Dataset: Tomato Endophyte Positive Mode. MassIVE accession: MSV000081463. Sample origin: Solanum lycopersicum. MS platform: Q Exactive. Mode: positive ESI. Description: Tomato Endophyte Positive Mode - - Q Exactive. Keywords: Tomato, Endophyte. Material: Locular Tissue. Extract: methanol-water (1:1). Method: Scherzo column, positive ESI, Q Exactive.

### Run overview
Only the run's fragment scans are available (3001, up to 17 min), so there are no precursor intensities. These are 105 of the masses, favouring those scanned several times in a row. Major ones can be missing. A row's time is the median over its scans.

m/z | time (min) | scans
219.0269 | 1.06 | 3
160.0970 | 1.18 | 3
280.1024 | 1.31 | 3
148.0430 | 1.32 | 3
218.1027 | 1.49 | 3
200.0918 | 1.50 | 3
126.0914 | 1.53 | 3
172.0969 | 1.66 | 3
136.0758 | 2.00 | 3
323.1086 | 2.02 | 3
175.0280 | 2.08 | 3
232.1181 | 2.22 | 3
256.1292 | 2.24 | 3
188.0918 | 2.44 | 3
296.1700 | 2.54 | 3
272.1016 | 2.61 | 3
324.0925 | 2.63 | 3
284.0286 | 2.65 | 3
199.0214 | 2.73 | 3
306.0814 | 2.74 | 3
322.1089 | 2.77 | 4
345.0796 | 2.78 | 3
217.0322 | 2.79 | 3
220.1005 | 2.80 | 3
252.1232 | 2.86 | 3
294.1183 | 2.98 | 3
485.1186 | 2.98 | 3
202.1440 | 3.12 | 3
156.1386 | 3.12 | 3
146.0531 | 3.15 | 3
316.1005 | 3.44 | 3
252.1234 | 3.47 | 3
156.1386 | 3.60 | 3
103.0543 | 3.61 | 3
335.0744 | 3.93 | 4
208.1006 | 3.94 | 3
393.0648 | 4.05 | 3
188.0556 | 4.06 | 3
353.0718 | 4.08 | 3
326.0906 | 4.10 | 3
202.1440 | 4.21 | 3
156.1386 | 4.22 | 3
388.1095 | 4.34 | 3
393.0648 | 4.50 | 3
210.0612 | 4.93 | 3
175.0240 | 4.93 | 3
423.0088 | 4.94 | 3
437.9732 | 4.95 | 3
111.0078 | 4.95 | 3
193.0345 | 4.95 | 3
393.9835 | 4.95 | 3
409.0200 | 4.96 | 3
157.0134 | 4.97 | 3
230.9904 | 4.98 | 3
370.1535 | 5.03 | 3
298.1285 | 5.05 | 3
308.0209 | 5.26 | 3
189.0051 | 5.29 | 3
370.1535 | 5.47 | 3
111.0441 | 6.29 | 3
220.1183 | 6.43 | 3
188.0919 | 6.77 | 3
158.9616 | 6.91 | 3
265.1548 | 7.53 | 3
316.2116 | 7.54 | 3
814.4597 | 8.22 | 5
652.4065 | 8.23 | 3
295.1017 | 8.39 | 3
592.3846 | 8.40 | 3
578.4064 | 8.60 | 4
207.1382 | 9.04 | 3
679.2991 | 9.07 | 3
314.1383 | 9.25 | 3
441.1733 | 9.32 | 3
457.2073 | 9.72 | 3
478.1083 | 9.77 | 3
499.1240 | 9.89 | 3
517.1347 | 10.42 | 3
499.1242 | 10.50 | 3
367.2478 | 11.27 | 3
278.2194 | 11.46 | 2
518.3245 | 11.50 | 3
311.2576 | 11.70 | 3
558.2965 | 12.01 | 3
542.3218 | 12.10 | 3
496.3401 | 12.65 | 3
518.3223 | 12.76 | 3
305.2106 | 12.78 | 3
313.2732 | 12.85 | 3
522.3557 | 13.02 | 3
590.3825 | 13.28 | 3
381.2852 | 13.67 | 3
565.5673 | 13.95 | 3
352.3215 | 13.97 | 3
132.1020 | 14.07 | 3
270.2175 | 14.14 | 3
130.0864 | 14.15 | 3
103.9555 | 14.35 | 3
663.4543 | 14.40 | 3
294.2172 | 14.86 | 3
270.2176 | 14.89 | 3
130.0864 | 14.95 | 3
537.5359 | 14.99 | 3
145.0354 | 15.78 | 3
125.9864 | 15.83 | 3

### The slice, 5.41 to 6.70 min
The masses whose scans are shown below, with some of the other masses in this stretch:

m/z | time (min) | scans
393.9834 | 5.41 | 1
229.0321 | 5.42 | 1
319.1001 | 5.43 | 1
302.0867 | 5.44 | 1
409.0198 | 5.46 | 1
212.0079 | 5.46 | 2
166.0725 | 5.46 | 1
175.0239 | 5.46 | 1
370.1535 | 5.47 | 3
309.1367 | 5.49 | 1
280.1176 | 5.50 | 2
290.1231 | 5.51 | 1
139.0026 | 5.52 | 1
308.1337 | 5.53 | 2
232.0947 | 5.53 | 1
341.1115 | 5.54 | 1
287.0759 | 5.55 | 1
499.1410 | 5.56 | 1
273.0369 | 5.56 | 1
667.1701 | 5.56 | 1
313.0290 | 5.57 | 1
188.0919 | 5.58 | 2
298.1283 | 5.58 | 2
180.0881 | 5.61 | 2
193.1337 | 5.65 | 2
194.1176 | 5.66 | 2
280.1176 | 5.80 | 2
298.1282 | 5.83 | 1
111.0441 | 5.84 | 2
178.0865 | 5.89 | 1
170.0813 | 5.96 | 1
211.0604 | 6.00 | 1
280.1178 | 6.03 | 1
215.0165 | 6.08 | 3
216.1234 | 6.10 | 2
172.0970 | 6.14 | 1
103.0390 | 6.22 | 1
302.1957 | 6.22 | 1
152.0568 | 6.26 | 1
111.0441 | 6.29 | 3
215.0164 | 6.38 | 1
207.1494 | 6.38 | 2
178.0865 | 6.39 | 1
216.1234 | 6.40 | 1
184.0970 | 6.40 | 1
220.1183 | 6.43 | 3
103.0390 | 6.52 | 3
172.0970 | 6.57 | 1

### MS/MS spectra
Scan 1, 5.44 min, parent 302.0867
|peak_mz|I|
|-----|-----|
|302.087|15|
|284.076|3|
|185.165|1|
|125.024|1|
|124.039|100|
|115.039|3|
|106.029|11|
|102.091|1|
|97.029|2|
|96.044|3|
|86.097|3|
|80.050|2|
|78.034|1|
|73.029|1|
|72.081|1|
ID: C12H16NO8+; most likely C12H15NO8 as [M+H]+. No structure assigned. Confidence 0.77.
Ranked candidates for C12H15NO8 [M+H]+:
O=C(OC(=O)C(O)C(O)C(O)C(O)CO)c1cccnc1, p=0.09
O=C(OCC(O)C(O)C(O)C(O)C(=O)O)c1cccnc1 (in silico), p=0.05
O=C(OC1(O)OC(CO)C(O)C(O)C1O)c1cccnc1, p=0.03
something else, p=0.83
Assigned peaks:
106.029 = C6H4NO+
124.039 = C6H6NO2+
302.087 = C12H16NO8+ precursor

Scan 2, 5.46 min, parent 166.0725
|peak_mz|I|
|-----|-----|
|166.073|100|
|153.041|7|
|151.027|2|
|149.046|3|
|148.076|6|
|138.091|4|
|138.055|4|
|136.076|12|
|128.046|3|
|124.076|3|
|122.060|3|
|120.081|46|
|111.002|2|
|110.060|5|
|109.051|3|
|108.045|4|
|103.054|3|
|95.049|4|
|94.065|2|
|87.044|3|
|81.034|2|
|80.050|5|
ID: C6H8N5O+; most likely C6H7N5O as [M+H]+. No structure assigned.

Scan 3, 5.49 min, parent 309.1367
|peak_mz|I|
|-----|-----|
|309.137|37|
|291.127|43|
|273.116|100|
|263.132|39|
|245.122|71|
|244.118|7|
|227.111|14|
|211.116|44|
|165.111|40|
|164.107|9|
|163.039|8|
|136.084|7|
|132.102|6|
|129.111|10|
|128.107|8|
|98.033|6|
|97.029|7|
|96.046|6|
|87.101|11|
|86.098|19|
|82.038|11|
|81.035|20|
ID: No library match. No confident formula. Precursor loses H2O to 291.127, 2 H2O to 273.116, CH2O2 to 263.132, CH2O2 + H2O to 245.122. Low-mass fragments fit 164.107 C10H14NO+, 128.107 C7H14NO+, 97.029 C5H5O2+.

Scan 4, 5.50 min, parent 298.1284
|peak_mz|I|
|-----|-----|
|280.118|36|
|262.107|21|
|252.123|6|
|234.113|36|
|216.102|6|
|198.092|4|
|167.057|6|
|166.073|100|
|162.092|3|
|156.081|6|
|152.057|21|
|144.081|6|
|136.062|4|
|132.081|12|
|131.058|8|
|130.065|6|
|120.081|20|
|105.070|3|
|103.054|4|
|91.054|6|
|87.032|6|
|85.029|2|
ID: C14H20NO6+; most likely C14H19NO6 as [M+H]+. No structure assigned. Confidence 0.96.
Ranked candidates for C14H19NO6 [M+H]+:
O=C(O)C(Cc1ccccc1)NCC(=O)C(O)C(O)CO, p=0.17
O=C(O)C(Cc1ccccc1)NCC1(O)OCC(O)C1O, p=0.14
something else, p=0.69
Assigned peaks:
91.054 = C7H7+
120.081 = C8H10N+
130.065 = C9H8N+
132.081 = C9H10N+
144.081 = C10H10N+
156.081 = C11H10N+
216.102 = C13H14NO2+
234.113 = C13H16NO3+ (loss of CH2O2 + H2O)
252.123 = C13H18NO4+ (loss of CH2O2)
262.107 = C14H16NO4+ (loss of 2 H2O)
280.118 = C14H18NO5+ (loss of H2O)

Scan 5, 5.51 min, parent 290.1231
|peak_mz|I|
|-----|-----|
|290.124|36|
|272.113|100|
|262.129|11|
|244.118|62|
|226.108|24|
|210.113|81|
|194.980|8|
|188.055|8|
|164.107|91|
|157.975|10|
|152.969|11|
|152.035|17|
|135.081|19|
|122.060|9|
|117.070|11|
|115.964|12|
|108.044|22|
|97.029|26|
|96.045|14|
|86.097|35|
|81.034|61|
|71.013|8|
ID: Best ion formula, uncertain: C12H20NO7+. Confidence 0.53.
Ranked candidates for C12H19NO7 [M+H]+:
CC(C)CC(NC(=O)C1=CC(O)C(O)C(O)O1)C(=O)O (in silico), p=0.12
something else, p=0.88
Assigned peaks:
71.013 = C3H3O2+
81.034 = C5H5O+
86.097 = C5H12N+
96.045 = C5H6NO+
97.029 = C5H5O2+
108.044 = C6H6NO+
117.070 = C9H9+
122.060 = C7H8NO+
135.081 = C9H11O+
152.035 = C7H6NO3+
164.107 = C10H14NO+
188.055 = C7H10NO5+
210.113 = C11H16NO3+ (loss of CH4O4)
226.108 = C11H16NO4+ (loss of CH2O2 + H2O)
244.118 = C11H18NO5+ (loss of CH2O2)
262.129 = C11H20NO6+ (loss of CO)
272.113 = C12H18NO6+ (loss of H2O)
290.124 = C12H20NO7+ precursor

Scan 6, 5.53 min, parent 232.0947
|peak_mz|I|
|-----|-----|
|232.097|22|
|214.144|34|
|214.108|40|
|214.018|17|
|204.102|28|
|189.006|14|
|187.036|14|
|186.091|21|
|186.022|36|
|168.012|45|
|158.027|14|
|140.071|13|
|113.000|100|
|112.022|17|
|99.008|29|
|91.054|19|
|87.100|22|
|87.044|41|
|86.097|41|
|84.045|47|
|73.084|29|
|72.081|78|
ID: Best ion formula, uncertain: C11H15NNaO3+. This ion alone may not settle the call. Confidence 0.82.
Assigned peaks:
72.081 = C4H10N+
84.045 = C4H6NO+
86.097 = C5H12N+
87.044 = C4H7O2+
91.054 = C7H7+
99.008 = C4H3O3+
140.071 = C7H10NO2+ (loss of C4H5NaO)
187.036 = C9H8NaO3+ (loss of C2H7N)
232.097 = C11H15NNaO3+ precursor

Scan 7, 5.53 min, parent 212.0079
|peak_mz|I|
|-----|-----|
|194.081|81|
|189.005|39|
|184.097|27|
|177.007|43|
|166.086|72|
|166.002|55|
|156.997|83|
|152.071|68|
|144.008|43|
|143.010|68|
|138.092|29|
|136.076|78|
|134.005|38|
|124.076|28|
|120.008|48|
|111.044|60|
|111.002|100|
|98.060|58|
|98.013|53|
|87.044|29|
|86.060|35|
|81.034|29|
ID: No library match. No confident formula. Precursor loses CH2O2 to 166.002.

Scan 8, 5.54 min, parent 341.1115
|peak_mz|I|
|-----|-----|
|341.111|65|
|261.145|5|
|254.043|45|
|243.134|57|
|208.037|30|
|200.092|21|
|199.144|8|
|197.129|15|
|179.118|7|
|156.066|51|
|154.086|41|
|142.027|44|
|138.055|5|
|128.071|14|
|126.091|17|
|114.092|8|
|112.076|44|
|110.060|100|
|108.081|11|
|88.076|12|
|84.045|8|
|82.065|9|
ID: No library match. Tentative formulas, best first: C12H22ClN2O7+ 0.10. Precursor loses H3PO4 to 243.134, C2H8NO4P to 200.092. Low-mass fragments fit 156.066 C7H10NO3+, 154.086 C8H12NO2+, 128.071 C6H10NO2+, 126.091 C7H12NO+, 114.092 C6H12NO+, 112.076 C6H10NO+, 110.060 C6H8NO+, 108.081 C7H10N+, 88.076 C4H10NO+, 84.045 C4H6NO+, 82.065 C5H8N+.

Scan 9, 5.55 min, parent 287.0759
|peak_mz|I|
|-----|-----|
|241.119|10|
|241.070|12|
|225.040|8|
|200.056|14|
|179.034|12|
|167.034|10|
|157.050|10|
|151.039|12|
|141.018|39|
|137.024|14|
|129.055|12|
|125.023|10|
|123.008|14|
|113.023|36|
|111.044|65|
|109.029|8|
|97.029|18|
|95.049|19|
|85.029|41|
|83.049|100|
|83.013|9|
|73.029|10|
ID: Best ion formula, uncertain: C12H15O8+. Confidence 0.78.
Assigned peaks:
73.029 = C3H5O2+
83.013 = C4H3O2+
83.049 = C5H7O+
85.029 = C4H5O2+
95.049 = C6H7O+
97.029 = C5H5O2+
109.029 = C6H5O2+
111.044 = C6H7O2+
113.023 = C5H5O3+
125.023 = C6H5O3+
129.055 = C6H9O3+
137.024 = C7H5O3+
141.018 = C6H5O4+
151.039 = C8H7O3+
157.050 = C7H9O4+
167.034 = C8H7O4+
179.034 = C9H7O4+
225.040 = C10H9O6+ (loss of C2H6O2)
241.070 = C11H13O6+ (loss of CH2O2)

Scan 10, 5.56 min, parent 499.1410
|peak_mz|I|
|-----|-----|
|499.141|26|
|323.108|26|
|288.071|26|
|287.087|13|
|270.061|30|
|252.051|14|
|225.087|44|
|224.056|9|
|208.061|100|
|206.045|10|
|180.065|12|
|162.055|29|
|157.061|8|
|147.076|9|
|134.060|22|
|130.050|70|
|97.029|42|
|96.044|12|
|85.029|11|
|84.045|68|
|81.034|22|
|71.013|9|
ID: C17H27N2O15+; most likely C17H26N2O15 as [M+H]+. No structure assigned. Confidence 0.80.
Assigned peaks:
71.013 = C3H3O2+
81.034 = C5H5O+
84.045 = C4H6NO+
85.029 = C4H5O2+
96.044 = C5H6NO+
97.029 = C5H5O2+
130.050 = C5H8NO3+
134.060 = C8H8NO+
147.076 = C5H11N2O3+
157.061 = C6H9N2O3+
162.055 = C9H8NO2+
180.065 = C9H10NO3+
206.045 = C10H8NO4+
208.061 = C10H10NO4+
224.056 = C10H10NO5+
225.087 = C10H13N2O4+
252.051 = C11H10NO6+
270.061 = C11H12NO7+
287.087 = C11H15N2O7+
288.071 = C11H14NO8+
323.108 = C11H19N2O9+
499.141 = C17H27N2O15+ precursor

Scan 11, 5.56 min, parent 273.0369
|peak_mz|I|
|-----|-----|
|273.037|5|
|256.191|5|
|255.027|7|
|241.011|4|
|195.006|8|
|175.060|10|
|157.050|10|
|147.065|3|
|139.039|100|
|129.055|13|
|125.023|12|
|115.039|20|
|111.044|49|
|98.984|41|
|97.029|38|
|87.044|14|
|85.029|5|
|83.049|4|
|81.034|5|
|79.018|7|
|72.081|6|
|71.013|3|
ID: C7H14O9P+; most likely C7H13O9P as [M+H]+. No structure assigned. Confidence 0.81.
Assigned peaks:
79.018 = C5H3O+
81.034 = C5H5O+
85.029 = C4H5O2+
87.044 = C4H7O2+
97.029 = C5H5O2+
98.984 = H4O4P+
111.044 = C6H7O2+
115.039 = C5H7O3+
125.023 = C6H5O3+
129.055 = C6H9O3+
139.039 = C7H7O3+
175.060 = C7H11O5+ (loss of H3PO4)
195.006 = C5H8O6P+ (loss of C2H6O3)
241.011 = C6H10O8P+ (loss of CH4O)
255.027 = C7H12O8P+ (loss of H2O)
273.037 = C7H14O9P+ precursor

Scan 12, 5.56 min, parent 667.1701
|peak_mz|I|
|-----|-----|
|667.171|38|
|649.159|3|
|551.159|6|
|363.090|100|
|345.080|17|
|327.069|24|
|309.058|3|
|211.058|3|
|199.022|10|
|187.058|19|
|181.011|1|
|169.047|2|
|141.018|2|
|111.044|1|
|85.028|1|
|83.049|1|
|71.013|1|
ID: Tentatively CC1OC(O)C(OC2OC(C(=O)O)C(OC3OC(C)C(O)C(O)C3OC3OC(C(=O)O)=CC(O)C3O)C(O)C2O)C(O)C1O or a related isomer (C24H36O20, [M+Na]+). Confidence 0.56. Class: Organooxygen compounds.
Assigned peaks:
187.058 = C6H12NaO5+
199.022 = C6H8NaO6+
327.069 = C12H16NaO9+
345.080 = C12H18NaO10+
363.090 = C12H20NaO11+
551.159 = C20H32NaO16+
667.171 = C24H36NaO20+ precursor

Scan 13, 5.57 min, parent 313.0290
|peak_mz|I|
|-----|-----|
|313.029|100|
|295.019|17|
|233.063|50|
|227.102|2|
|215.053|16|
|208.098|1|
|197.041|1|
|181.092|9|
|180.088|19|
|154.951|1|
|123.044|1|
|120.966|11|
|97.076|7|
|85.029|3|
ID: C7H15NaO10P+; most likely C7H15O10P as [M+Na]+. No structure assigned. Confidence 0.76.
Ranked candidates for C7H15O10P [M+Na]+:
glycero-manno-heptose 7-phosphate, O=P(O)(O)OCC(O)C1OC(O)C(O)C(O)C1O, p=0.32
Sedoheptulose 7-phosphate, O=C(CO)C(O)C(O)C(O)C(O)COP(=O)(O)O, p=0.06
something else, p=0.62
Assigned peaks:
85.029 = C4H5O2+
215.053 = C7H12NaO6+ (loss of H3PO4)
233.063 = C7H14NaO7+ (loss of HPO3)
295.019 = C7H13NaO9P+ (loss of H2O)
313.029 = C7H15NaO10P+ precursor

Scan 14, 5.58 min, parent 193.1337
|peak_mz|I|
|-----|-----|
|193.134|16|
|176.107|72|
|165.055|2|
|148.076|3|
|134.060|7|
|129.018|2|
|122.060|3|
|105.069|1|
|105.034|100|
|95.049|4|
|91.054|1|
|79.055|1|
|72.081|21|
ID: [M+H]+ of C11H16N2O; best candidate, uncertain: Aminobutyl benzamide, NCCCCNC(=O)c1ccccc1. Confidence 0.68. Class: Benzene and substituted derivatives.
Ranked candidates for C11H16N2O [M+H]+:
Aminobutyl benzamide, NCCCCNC(=O)c1ccccc1, p=0.68
something else, p=0.32
Assigned peaks:
72.081 = C4H10N+
95.049 = C6H7O+ (loss of C5H10N2)
105.034 = C7H5O+ (loss of C4H12N2)
134.060 = C8H8NO+ (loss of C3H9N)
176.107 = C11H14NO+ (loss of NH3)
193.134 = C11H17N2O+ precursor

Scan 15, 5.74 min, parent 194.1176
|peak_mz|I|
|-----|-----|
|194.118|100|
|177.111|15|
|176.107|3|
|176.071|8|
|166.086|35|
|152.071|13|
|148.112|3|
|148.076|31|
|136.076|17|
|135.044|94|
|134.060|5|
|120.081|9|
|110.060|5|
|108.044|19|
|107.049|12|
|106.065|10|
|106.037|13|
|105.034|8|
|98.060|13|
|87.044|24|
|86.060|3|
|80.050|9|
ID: C11H16NO2+; most likely C11H15NO2 as [M+H]+. No structure assigned. Confidence 0.84.
Ranked candidates:
isoproterenol, CC(C)NCC(O)c1ccc(O)c(O)c1 as [M+H-H2O]+, p=0.05
2-phenyl-2-(propylamino)acetic acid, CCCNC(C(=O)O)c1ccccc1 as [M+H]+, p=0.05
2-phenyl-2-(propan-2-ylamino)acetic acid, CC(C)NC(C(=O)O)c1ccccc1 as [M+H]+, p=0.03
something else, p=0.87
Assigned peaks:
80.050 = C5H6N+
87.044 = C4H7O2+
98.060 = C5H8NO+ (loss of C6H8O)
105.034 = C7H5O+ (loss of C4H11NO)
106.065 = C7H8N+ (loss of C4H8O2)
107.049 = C7H7O+ (loss of C4H9NO)
108.044 = C6H6NO+ (loss of C5H10O)
110.060 = C6H8NO+ (loss of C5H8O)
120.081 = C8H10N+ (loss of C3H6O2)
134.060 = C8H8NO+ (loss of C3H8O)
135.044 = C8H7O2+ (loss of C3H9N)
136.076 = C8H10NO+ (loss of C3H6O)
148.076 = C9H10NO+ (loss of C2H6O)
152.071 = C8H10NO2+ (loss of C3H6)
166.086 = C9H12NO2+ (loss of C2H4)
194.118 = C11H16NO2+ precursor

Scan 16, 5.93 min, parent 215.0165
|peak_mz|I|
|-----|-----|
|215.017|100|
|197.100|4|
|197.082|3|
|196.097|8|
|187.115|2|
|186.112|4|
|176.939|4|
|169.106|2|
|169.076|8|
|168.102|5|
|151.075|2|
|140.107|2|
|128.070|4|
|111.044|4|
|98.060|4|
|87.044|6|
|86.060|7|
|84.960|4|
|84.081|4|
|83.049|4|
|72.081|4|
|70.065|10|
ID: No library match. No confident formula. Low-mass fragments fit 87.044 C4H7O2+.

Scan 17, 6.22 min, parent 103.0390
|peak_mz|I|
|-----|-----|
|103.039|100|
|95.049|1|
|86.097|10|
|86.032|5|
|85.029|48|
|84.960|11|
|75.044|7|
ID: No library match. No confident formula. Precursor loses H2O to 85.029, CO to 75.044. Low-mass fragments fit 85.029 C4H5O2+, 75.044 C3H7O2+.

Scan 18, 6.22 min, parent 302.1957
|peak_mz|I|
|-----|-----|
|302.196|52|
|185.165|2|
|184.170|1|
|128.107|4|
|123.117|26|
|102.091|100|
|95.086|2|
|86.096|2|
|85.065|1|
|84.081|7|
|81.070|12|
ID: Tentatively CC1(C)CC(OC(=O)CCC(=O)O)CC(C)(C)N1CCO or a related isomer (C15H27NO5, [M+H]+). Confidence 0.52.
Ranked candidates for C15H27NO5 [M+H]+:
CC1(C)CC(OC(=O)CCC(=O)O)CC(C)(C)N1CCO, p=0.36
CC1(C)CC(O)CC(C)(C)N1CCOC(=O)CCC(=O)O, p=0.07
CCON1C(C)(C)CC(OC(=O)CCC(=O)O)CC1(C)C, p=0.03
something else, p=0.54
Assigned peaks:
81.070 = C6H9+
84.081 = C5H10N+
102.091 = C5H12NO+
123.117 = C9H15+
302.196 = C15H28NO5+ precursor

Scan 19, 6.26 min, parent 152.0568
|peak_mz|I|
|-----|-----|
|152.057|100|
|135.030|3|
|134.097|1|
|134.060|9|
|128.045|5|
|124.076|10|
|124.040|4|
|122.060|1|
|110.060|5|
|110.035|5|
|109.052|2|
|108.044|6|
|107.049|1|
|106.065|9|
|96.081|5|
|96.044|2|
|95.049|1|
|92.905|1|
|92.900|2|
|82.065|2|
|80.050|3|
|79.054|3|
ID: The ion is C5H6N5O+.

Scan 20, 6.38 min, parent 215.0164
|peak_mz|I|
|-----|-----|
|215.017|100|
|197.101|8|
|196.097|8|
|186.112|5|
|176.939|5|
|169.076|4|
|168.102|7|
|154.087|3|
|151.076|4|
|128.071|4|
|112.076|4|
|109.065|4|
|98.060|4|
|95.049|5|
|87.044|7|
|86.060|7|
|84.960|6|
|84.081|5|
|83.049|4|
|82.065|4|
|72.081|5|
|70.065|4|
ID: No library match. No confident formula. Low-mass fragments fit 87.044 C4H7O2+.

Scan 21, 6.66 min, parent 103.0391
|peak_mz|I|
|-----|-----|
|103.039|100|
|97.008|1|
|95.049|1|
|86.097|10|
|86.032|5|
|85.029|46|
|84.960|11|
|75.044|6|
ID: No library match. No confident formula. Precursor loses H2O to 85.029, CO to 75.044. Low-mass fragments fit 85.029 C4H5O2+, 75.044 C3H7O2+.

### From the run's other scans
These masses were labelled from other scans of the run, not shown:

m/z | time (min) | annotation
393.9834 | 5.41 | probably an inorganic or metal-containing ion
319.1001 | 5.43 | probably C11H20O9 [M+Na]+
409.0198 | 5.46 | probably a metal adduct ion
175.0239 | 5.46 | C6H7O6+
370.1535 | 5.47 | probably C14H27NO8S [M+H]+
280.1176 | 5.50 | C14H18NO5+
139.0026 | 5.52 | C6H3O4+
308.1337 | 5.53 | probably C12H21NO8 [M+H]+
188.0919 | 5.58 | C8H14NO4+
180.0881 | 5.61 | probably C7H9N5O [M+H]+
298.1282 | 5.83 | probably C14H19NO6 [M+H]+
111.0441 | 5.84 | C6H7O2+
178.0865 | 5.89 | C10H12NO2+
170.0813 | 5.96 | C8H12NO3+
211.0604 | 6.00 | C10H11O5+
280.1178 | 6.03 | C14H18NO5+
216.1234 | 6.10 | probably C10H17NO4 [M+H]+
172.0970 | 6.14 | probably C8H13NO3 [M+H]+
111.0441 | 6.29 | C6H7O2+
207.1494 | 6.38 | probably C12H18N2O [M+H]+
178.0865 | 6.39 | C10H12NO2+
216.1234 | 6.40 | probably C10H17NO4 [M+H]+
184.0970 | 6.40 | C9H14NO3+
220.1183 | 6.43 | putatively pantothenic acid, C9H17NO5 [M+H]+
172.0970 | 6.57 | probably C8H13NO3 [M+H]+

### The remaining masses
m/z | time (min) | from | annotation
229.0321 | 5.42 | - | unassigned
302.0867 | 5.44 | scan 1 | probably C12H15NO8 [M+H]+
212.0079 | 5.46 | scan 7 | unassigned
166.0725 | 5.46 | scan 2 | probably C6H7N5O [M+H]+
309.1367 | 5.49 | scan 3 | unassigned
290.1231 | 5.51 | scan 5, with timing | probably [M+H-H2O]+ of the molecule that gives 308.1337 (C12H21NO8)
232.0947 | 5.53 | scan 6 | tentatively C11H15NNaO3+
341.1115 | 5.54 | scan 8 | unassigned
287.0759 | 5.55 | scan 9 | tentatively C12H15O8+
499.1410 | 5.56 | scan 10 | probably C17H26N2O15 [M+H]+
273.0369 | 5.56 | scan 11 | probably C7H13O9P [M+H]+
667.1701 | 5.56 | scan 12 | tentatively CC1OC(O)C(OC2OC(C(=O)O)C(OC3OC(C)C(O)C(O)C3OC3OC(C(=O)O)=CC(O)C3O)C(O)C2O)C(O)C1O or an isomer, C24H36O20 [M+Na]+
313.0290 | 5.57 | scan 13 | probably C7H15O10P [M+Na]+
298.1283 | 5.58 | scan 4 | probably C14H19NO6 [M+H]+
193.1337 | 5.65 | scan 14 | tentatively Aminobutyl benzamide, C11H16N2O [M+H]+
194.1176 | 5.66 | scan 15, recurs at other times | probably C11H15NO2 [M+H]+ (perhaps background, or a peak's tail)
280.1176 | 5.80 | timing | probably [M+H-H2O]+ of the molecule that gives 298.1282 (C14H19NO6)
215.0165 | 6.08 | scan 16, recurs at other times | unassigned (perhaps background, or a peak's tail)
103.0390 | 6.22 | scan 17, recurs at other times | unassigned (perhaps background, or a peak's tail)
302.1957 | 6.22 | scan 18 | tentatively CC1(C)CC(OC(=O)CCC(=O)O)CC(C)(C)N1CCO or an isomer, C15H27NO5 [M+H]+, usually a lab contaminant
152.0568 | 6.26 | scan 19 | probably C5H6N5O+
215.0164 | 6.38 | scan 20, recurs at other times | unassigned (perhaps background, or a peak's tail)
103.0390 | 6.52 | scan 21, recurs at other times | unassigned (perhaps background, or a peak's tail)

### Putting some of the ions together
- At 5.53 min, 2 masses probably come from one molecule, C12H21NO8: 308.1337 [M+H]+ and 290.1231 [M+H-H2O]+.
- At 5.83 min, 2 masses probably come from one molecule, C14H19NO6: 298.1282 [M+H]+ and 280.1176 [M+H-H2O]+.